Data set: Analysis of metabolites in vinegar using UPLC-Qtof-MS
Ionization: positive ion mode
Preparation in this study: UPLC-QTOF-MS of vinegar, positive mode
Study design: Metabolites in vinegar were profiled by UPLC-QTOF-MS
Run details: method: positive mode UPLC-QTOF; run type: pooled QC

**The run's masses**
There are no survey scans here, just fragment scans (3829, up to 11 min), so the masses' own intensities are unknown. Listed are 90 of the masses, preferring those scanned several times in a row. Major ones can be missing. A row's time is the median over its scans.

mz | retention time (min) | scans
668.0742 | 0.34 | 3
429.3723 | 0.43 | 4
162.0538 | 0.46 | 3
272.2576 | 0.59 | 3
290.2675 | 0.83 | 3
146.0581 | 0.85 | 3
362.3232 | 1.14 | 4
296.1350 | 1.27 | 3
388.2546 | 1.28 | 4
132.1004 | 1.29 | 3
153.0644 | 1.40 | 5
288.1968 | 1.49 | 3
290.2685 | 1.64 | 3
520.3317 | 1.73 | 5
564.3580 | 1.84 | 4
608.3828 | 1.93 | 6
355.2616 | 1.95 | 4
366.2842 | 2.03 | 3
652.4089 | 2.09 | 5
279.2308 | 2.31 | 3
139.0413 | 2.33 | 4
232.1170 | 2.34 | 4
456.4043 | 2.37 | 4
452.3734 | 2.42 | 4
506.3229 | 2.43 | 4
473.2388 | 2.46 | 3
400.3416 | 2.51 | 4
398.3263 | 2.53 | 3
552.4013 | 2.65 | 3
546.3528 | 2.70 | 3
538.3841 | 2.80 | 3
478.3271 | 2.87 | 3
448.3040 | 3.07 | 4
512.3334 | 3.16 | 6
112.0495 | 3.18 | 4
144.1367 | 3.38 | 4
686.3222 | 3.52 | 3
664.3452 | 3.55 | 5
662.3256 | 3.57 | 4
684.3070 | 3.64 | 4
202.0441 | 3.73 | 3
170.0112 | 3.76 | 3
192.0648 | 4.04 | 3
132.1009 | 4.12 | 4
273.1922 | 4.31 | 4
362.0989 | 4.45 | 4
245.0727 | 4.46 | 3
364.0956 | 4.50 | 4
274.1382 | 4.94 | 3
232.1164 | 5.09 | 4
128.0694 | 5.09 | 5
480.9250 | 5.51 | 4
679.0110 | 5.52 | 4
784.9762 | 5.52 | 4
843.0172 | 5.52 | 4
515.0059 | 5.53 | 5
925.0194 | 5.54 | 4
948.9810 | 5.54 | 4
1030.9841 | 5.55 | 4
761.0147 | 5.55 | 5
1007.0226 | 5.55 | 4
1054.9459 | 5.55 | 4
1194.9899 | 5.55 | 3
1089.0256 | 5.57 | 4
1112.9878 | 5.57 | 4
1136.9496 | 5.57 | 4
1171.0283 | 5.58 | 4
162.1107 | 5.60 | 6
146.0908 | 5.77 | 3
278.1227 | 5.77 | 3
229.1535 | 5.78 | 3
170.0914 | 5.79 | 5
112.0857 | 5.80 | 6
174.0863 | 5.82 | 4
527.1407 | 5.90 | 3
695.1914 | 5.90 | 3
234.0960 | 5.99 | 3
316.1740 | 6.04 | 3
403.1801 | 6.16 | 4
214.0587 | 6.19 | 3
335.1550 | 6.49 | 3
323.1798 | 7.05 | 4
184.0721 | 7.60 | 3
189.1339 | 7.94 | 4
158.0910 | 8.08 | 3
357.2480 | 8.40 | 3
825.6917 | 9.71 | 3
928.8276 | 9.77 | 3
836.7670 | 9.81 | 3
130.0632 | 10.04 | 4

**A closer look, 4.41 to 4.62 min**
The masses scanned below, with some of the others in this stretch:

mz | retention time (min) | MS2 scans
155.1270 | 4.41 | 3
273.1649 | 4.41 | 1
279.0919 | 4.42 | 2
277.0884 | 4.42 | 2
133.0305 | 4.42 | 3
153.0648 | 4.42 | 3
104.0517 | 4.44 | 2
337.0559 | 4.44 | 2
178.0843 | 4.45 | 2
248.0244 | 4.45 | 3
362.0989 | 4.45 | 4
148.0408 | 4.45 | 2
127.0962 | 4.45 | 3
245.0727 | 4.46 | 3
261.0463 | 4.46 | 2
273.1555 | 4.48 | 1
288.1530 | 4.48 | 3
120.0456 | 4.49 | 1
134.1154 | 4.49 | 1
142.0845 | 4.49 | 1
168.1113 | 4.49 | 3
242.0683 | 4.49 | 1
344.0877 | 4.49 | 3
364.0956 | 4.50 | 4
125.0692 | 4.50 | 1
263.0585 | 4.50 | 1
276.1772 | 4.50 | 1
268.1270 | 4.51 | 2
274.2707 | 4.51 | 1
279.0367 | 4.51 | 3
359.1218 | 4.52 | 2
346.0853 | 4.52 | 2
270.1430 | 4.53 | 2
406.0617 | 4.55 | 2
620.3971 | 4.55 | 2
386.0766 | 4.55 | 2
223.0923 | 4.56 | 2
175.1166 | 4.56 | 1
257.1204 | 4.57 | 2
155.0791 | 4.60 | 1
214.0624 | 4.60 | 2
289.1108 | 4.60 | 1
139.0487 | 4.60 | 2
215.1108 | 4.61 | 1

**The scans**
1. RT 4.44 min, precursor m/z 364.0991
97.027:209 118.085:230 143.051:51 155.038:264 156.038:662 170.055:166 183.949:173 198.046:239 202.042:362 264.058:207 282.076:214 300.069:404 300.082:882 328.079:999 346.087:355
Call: Mass differences fit H2O to 346.087, 2 H2O to 328.079, CH2O2 + H2O to 300.082. Low-mass fragments fit 118.085 C5H12NO2+. Formula: undetermined. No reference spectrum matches.

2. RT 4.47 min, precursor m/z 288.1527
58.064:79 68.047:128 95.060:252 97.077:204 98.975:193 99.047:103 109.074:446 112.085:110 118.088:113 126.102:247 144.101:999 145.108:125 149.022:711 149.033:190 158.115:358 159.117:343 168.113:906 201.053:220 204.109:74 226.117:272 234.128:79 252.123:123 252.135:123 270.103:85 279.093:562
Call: Ion C12H22N3O5+, likely [M+H]+ of C12H21N3O5; structure open. A better scan would help confirm this. (p = 0.90).
Possible structures for C12H21N3O5 [M+H]+ (probability): CN(CCc1c[nH]cn1)C(C=O)C(O)C(O)C(O)CO (in silico): 0.13 | not listed: 0.87
Assigned peaks: 252.135 = C12H18N3O3+ (loss of 2 H2O) | 226.117 = C10H16N3O3+ (loss of C2H6O2) | 168.113 = C8H14N3O+ | 149.033 = C7H5N2O2+ | 149.022 = C8H5O3+ | 144.101 = C7H14NO2+ | 126.102 = C6H12N3+ | 112.085 = C5H10N3+ | 109.074 = C6H9N2+ | 97.077 = C5H9N2+ | 95.060 = C5H7N2+ | 58.064 = C3H8N+

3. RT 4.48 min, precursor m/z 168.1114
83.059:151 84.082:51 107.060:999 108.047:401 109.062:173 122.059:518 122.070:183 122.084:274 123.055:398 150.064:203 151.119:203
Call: Mass differences fit C2H7N to 123.055, C2H6O to 122.070. Low-mass fragments fit 84.082 C5H10N+. Formula: undetermined. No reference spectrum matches.

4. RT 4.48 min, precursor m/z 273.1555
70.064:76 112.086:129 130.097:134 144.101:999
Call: Low-mass fragments fit 70.064 C4H8N+. Tentative formulas, best first: C11H21N4O4+ 0.27. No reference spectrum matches.

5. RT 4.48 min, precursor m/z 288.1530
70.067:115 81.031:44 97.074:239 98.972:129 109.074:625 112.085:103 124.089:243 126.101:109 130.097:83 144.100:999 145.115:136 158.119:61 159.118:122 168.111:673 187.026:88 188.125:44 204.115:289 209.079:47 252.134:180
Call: Ion C12H22N3O5+, likely [M+H]+ of C12H21N3O5; structure open. A better scan would help confirm this. (p = 0.91).
Possible structures for C12H21N3O5 [M+H]+ (probability): CN(CCc1c[nH]cn1)C(C=O)C(O)C(O)C(O)CO (in silico): 0.13 | not listed: 0.87
Assigned peaks: 252.134 = C12H18N3O3+ (loss of 2 H2O) | 204.115 = C11H14N3O+ | 168.111 = C8H14N3O+ | 158.119 = C8H16NO2+ | 144.100 = C7H14NO2+ | 130.097 = C5H12N3O+ | 126.101 = C6H12N3+ | 112.085 = C5H10N3+ | 109.074 = C6H9N2+ | 97.074 = C5H9N2+

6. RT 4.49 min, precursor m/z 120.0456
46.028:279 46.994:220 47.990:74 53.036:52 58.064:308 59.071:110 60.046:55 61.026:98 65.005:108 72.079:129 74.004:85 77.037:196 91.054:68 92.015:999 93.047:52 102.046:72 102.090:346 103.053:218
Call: Mass differences fit C2H4 to 92.015. Low-mass fragments fit 72.079 C4H10N+, 58.064 C3H8N+. Formula: undetermined. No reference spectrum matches.

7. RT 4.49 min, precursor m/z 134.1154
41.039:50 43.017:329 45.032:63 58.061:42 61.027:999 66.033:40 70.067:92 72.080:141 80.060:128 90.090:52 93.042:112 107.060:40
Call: Best ion formula, uncertain: C6H16NO2+. This spectrum alone may not be enough to confirm it. (p = 0.59).
Possible structures for C6H16NO2 [M]+ (probability): bis(2-hydroxyethyl)-dimethylazanium, C[N+](C)(CCO)CCO: 0.25 | not listed: 0.75
Assigned peaks: 90.090 = C4H12NO+ (loss of C2H4O) | 72.080 = C4H10N+ (loss of C2H6O2) | 61.027 = C2H5O2+ (loss of C4H11N) | 45.032 = C2H5O+ (loss of C4H11NO) | 43.017 = C2H3O+ | 41.039 = C3H5+

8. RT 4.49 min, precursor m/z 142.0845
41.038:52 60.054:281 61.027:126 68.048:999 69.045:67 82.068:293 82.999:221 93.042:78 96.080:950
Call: Ion C7H12NO2+, likely [M+H]+ of C7H11NO2; structure open. (p = 0.90).
Assigned peaks: 96.080 = C6H10N+ (loss of CH2O2) | 68.048 = C4H6N+ (loss of C3H6O2) | 61.027 = C2H5O2+ (loss of C5H7N) | 41.038 = C3H5+

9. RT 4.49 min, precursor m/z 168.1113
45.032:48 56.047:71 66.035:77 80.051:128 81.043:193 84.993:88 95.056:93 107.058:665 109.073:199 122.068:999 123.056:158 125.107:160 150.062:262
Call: Mass differences fit HNCO to 125.107. Low-mass fragments fit 56.047 C3H6N+. Formula: undetermined. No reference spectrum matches.

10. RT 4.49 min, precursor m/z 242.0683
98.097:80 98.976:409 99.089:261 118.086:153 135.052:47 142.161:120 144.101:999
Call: Low-mass fragments fit 118.086 C5H12NO2+, 98.097 C6H12N+. Tentative formulas, best first: C7H16NO6S+ 0.45. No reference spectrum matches.

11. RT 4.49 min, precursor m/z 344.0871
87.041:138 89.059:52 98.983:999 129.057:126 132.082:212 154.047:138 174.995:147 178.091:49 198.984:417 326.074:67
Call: Composition C15H19ClNO6+; not identified further. Another ion of the same compound would help confirm this. (p = 0.94).
Assigned peaks: 326.074 = C15H17ClNO5+ (loss of H2O) | 132.082 = C9H10N+ | 98.983 = CH4ClO3+ | 89.059 = C4H9O2+

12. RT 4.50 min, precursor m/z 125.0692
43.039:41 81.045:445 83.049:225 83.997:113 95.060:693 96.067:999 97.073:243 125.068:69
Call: Ion C6H9N2O+, likely [M+H]+ of C6H8N2O; structure open. (p = 0.95). Likely class: Azoles.
Possible structures for C6H8N2O [M+H]+ (probability): 2-(3-methylimidazol-4-yl)acetaldehyde, Cn1cncc1CC=O: 0.20 | Cn1cnc(CC=O)c1: 0.19 | 4-methylpyrazine-1-carbaldehyde, CN1C=CN(C=O)C=C1: 0.03 | not listed: 0.58
Assigned peaks: 95.060 = C5H7N2+ (loss of CH2O) | 83.049 = C5H7O+ (loss of CH2N2) | 81.045 = C4H5N2+ (loss of C2H4O)

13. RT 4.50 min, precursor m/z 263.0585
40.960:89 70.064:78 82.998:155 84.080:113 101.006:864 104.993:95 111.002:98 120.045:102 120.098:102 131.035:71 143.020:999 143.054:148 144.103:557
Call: Mass differences fit C6H10O5 to 101.006, C6H12O6 to 82.998. Low-mass fragments fit 70.064 C4H8N+. Formula: undetermined. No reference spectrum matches.

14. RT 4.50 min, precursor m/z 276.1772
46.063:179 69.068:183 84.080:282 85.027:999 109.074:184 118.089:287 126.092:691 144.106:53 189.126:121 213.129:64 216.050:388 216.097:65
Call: Low-mass fragments fit 84.080 C5H10N+, 69.068 C5H9+, 46.063 C2H8N+. Often a marker: 84.080 (lysine or pipecolate immonium); isomers are possible. Formula: undetermined. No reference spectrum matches.

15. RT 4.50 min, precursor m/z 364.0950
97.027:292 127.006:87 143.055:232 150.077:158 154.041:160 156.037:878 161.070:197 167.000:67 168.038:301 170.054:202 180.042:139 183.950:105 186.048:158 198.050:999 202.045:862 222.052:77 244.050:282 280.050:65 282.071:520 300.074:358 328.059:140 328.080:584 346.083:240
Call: Best ion formula, uncertain: C15H21ClNO7+. What was isolated is the M+2 isotope of that ion. (p = 0.70)

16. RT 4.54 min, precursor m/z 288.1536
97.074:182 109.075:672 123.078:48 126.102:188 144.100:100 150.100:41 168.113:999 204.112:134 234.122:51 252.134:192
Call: Ion C12H22N3O5+, likely [M+H]+ of C12H21N3O5; structure open. (p = 0.98).
Possible structures for C12H21N3O5 [M+H]+ (probability): CN(CCc1c[nH]cn1)C(C=O)C(O)C(O)C(O)CO (in silico): 0.15 | not listed: 0.85
Assigned peaks: 252.134 = C12H18N3O3+ (loss of 2 H2O) | 234.122 = C12H16N3O2+ (loss of 3 H2O) | 204.112 = C11H14N3O+ | 168.113 = C8H14N3O+ | 150.100 = C8H12N3+ | 144.100 = C7H14NO2+ | 126.102 = C6H12N3+ | 123.078 = C3H11N2O3+ | 109.075 = C6H9N2+ | 97.074 = C5H9N2+

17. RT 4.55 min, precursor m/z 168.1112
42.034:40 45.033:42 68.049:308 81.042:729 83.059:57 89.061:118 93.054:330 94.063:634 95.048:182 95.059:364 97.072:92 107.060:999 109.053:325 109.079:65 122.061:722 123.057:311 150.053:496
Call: Tentative formulas, best first: C8H14N3O+ 0.54. If right, neutral C8H13N3O, [M+H]+. Assuming C8H14N3O+: assigned product ions: 122.061 C7H8NO+, 107.060 C6H7N2+, 95.059 C5H7N2+, 95.048 C6H7O+, 94.063 C6H8N+, 83.059 C4H7N2+, 81.042 C4H5N2+, 68.049 C4H6N+, 45.033 C2H5O+, 42.034 C2H4N+. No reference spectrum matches.

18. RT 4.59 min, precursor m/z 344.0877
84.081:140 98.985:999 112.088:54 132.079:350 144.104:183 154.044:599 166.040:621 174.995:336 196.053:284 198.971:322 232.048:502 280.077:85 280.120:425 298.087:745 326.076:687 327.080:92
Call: Composition C15H19ClNO6+; not identified further. Another ion of the same compound would help confirm this. (p = 0.95).
Assigned peaks: 326.076 = C15H17ClNO5+ (loss of H2O) | 196.053 = C10H11ClNO+ | 166.040 = C9H9ClN+ | 132.079 = C9H10N+ | 98.985 = CH4ClO3+ | 84.081 = C5H10N+

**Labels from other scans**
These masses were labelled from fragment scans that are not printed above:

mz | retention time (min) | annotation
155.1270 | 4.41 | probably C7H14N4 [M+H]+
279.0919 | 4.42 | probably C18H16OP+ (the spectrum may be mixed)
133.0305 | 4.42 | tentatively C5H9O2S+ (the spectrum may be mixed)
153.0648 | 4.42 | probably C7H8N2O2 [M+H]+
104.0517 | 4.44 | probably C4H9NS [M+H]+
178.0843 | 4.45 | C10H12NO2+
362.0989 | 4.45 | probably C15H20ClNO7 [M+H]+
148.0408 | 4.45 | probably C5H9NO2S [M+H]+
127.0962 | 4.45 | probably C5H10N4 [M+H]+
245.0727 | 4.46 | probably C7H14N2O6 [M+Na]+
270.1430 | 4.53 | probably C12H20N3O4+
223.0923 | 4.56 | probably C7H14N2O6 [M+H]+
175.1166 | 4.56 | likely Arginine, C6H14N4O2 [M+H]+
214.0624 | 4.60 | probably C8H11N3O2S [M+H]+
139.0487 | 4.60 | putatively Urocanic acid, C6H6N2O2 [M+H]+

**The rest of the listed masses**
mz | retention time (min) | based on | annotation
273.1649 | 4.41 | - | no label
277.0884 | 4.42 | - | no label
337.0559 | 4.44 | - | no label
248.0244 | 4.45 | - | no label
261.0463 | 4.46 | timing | probably [M+K]+ of the molecule that gives 245.0727 (C7H14N2O6)
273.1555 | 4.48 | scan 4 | no label
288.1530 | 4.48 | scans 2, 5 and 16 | probably C12H21N3O5 [M+H]+
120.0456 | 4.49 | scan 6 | no label
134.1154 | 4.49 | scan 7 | tentatively C6H16NO2+
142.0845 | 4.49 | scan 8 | probably C7H11NO2 [M+H]+
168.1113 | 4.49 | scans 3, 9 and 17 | no label
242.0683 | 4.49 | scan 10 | no label
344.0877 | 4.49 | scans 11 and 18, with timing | probably [M+H-H2O]+ of the molecule that gives 362.0989 (C15H20ClNO7)
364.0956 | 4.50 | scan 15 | perhaps an isotope peak of C15H21ClNO7+
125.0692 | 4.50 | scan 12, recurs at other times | probably C6H8N2O [M+H]+ (perhaps background, or a peak's tail)
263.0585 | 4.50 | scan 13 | no label
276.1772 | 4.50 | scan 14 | no label
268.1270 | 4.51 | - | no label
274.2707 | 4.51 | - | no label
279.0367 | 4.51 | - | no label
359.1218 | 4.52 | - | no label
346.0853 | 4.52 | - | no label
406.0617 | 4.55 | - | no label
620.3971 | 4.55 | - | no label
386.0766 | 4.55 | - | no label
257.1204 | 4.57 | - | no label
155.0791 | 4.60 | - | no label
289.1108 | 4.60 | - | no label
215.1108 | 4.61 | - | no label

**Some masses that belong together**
- At 4.45 min, 2 masses probably come from one molecule, C15H20ClNO7: 362.0989 [M+H]+ and 344.0877 [M+H-H2O]+.
- At 4.46 min, 2 masses probably come from one molecule, C7H14N2O6: 245.0727 [M+Na]+ and 261.0463 [M+K]+.